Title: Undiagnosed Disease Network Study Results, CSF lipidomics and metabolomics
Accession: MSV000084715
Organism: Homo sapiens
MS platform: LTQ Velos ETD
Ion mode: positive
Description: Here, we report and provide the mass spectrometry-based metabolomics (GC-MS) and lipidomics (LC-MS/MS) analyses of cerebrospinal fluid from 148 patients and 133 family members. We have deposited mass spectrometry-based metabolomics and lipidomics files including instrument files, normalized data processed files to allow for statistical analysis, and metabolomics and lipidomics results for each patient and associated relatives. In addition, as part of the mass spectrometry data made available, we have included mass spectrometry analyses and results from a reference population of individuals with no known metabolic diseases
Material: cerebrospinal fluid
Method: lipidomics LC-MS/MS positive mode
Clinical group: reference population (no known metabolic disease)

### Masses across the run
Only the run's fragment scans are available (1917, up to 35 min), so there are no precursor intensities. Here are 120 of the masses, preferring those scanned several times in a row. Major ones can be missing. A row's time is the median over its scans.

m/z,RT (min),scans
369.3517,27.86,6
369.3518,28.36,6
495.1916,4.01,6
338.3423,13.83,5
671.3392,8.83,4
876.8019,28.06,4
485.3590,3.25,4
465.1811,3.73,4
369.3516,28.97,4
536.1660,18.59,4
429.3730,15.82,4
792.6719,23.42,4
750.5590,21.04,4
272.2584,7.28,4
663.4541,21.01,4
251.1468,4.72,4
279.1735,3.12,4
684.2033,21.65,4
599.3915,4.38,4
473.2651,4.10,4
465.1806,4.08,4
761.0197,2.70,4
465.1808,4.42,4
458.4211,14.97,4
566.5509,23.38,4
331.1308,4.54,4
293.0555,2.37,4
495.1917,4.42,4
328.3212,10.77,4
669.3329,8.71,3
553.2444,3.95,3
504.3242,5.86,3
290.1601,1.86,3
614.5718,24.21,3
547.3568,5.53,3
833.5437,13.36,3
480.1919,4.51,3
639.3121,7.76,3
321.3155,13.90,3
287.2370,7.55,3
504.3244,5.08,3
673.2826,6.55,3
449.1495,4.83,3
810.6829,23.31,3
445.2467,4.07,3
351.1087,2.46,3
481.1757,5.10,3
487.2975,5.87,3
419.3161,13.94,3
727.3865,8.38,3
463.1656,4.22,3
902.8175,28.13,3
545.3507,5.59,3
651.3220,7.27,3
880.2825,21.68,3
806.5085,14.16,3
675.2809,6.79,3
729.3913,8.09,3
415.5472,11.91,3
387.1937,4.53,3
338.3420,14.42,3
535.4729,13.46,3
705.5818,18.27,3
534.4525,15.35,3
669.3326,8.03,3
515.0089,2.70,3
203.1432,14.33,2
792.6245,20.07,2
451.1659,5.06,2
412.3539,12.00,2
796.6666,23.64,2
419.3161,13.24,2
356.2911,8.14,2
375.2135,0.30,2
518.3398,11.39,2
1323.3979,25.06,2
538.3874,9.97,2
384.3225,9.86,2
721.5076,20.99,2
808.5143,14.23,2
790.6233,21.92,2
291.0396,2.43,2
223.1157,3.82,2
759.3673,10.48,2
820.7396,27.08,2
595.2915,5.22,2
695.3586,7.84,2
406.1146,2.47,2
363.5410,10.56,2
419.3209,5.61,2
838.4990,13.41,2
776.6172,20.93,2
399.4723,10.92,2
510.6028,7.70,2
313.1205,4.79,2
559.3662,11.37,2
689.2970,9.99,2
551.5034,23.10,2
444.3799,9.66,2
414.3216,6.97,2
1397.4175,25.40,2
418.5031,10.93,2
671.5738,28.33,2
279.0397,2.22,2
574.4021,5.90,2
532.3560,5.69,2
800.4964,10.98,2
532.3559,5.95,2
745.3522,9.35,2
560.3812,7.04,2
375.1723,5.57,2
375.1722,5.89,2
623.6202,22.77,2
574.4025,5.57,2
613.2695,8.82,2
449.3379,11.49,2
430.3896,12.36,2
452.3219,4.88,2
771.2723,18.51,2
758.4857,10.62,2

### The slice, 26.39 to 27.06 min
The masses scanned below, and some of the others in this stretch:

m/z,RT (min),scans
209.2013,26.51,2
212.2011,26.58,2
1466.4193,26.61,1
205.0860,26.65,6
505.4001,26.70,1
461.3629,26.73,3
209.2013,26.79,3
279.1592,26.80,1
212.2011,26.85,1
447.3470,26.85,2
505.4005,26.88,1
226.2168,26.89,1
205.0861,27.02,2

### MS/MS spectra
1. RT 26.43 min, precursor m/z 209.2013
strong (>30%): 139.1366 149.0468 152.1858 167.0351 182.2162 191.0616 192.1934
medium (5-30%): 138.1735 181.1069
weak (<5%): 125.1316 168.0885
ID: Ion formula C13H25N2+; adduct and structure open. This scan alone may not settle the call.

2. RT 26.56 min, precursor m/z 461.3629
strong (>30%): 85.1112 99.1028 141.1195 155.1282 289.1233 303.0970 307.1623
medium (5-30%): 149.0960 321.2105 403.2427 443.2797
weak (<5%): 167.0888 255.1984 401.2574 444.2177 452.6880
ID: Ion formula probably C29H49O4+. Another ion of the same compound would help confirm this. Much of the strong signal is not assigned to this ion.

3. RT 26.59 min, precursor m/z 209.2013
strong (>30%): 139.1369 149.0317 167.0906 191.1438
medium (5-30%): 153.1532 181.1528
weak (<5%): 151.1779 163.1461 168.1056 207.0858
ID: Ion formula C13H25N2+; adduct and structure open. This scan alone may not settle the call.

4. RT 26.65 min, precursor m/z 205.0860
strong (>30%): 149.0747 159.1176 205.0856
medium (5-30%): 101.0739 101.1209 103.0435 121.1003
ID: Ion formula probably C12H13O3+. This scan alone may not settle the call.

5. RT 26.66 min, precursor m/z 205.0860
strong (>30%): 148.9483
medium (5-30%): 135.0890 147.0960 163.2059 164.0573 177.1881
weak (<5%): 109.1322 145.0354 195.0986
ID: Ion formula probably C12H13O3+. This scan alone may not settle the call. Much of the strong signal is not assigned to this ion.

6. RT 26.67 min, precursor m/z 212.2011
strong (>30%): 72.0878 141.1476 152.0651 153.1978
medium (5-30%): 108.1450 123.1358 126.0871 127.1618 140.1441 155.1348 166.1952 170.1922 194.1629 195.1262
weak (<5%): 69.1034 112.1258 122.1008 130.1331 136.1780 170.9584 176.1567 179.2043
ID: Ion formula probably C13H26NO+. This scan alone may not settle the call.

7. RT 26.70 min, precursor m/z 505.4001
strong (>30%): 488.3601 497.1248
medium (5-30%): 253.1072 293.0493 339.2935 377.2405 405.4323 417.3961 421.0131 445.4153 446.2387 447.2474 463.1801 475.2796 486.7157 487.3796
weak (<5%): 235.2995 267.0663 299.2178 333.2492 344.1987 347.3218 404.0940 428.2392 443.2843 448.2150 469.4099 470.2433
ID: Ion formula probably C30H53N2O4+. This scan alone may not settle the call.

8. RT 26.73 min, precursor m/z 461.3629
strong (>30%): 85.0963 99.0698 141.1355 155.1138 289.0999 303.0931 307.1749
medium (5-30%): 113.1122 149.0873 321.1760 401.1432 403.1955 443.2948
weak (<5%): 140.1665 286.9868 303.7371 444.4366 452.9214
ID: Ion formula probably C29H49O4+. This scan alone may not settle the call. Much of the strong signal is not assigned to this ion.

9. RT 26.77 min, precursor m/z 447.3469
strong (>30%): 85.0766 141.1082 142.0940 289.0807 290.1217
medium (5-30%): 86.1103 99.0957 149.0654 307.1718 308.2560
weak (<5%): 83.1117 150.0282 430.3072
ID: Ion formula probably C28H47O4+. This scan alone may not settle the call. Much of the strong signal is not assigned to this ion.

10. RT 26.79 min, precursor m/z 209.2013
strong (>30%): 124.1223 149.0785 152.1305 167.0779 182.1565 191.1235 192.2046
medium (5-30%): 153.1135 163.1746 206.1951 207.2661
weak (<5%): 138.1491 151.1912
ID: Ion formula C13H25N2+; adduct and structure open. This scan alone may not settle the call.

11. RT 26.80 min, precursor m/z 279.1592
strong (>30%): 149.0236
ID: Ion C16H23O4+, likely [M+H]+ of C16H22O4; structure open. (p = 0.78).
Peak assignments: 149.0236: C8H5O3+

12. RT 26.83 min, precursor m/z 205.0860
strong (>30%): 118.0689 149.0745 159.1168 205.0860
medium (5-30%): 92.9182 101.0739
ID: Ion formula probably C12H13O3+. This scan alone may not settle the call.

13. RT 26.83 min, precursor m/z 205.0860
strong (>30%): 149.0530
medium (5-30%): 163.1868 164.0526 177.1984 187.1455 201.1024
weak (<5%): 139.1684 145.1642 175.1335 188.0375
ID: Ion formula probably C12H13O3+. This scan alone may not settle the call. Much of the strong signal is not assigned to this ion.

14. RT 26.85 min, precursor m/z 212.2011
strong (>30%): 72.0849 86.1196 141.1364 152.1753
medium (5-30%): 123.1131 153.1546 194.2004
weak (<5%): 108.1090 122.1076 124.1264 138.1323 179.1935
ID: Ion formula probably C13H26NO+. This scan alone may not settle the call. Much of the strong signal is not assigned to this ion.

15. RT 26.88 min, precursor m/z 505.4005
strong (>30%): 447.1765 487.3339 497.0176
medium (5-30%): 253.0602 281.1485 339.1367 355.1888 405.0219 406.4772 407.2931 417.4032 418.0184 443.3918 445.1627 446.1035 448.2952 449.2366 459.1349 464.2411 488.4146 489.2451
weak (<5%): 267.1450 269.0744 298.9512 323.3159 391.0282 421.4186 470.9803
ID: Ion formula probably C30H53N2O4+. This scan alone may not settle the call. Much of the strong signal is not assigned to this ion.

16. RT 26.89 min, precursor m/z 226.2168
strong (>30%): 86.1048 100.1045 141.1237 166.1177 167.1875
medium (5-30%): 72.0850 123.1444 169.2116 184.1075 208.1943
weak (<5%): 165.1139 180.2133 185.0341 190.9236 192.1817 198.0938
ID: Ion formula probably C14H28NO+. This scan alone may not settle the call. Much of the strong signal is not assigned to this ion.

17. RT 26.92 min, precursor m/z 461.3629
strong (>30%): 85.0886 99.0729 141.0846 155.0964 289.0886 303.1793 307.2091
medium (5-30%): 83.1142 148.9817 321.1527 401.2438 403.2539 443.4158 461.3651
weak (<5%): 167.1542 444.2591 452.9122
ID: Ion formula probably C29H49O4+. This scan alone may not settle the call. Much of the strong signal is not assigned to this ion.

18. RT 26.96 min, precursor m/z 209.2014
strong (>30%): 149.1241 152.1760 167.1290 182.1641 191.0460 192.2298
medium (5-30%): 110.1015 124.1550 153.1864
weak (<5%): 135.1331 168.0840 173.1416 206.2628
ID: Ion formula C13H25N2+; adduct and structure open. This scan alone may not settle the call.

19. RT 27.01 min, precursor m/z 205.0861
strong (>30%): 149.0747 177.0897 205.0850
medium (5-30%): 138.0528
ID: Ion formula probably C12H13O3+. This scan alone may not settle the call.

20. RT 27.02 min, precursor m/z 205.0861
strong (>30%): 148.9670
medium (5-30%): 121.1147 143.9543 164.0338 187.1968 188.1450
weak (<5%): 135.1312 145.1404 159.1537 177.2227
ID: Ion formula probably C12H13O3+. This scan alone may not settle the call. Much of the strong signal is not assigned to this ion.

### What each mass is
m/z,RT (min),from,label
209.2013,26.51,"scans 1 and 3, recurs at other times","probably C13H25N2+ (perhaps background, or a peak's tail)"
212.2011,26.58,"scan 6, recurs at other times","tentatively C13H26NO+ (perhaps background, or a peak's tail)"
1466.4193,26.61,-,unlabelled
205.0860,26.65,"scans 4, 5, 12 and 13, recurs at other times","tentatively C12H13O3+ (perhaps background, or a peak's tail)"
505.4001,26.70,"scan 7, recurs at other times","tentatively C30H53N2O4+ (perhaps background, or a peak's tail)"
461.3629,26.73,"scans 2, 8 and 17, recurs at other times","tentatively C29H49O4+ (the spectrum may be mixed) (perhaps background, or a peak's tail)"
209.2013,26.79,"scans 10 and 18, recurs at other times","probably C13H25N2+ (perhaps background, or a peak's tail)"
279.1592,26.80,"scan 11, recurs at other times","probably C16H22O4 [M+H]+ (perhaps background, or a peak's tail)"
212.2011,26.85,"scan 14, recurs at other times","tentatively C13H26NO+ (the spectrum may be mixed) (perhaps background, or a peak's tail)"
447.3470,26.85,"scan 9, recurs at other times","tentatively C28H47O4+ (the spectrum may be mixed) (perhaps background, or a peak's tail)"
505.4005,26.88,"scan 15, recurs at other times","tentatively C30H53N2O4+ (the spectrum may be mixed) (perhaps background, or a peak's tail)"
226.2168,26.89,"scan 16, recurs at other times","tentatively C14H28NO+ (the spectrum may be mixed) (perhaps background, or a peak's tail)"
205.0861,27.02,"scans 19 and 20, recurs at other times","tentatively C12H13O3+ (perhaps background, or a peak's tail)"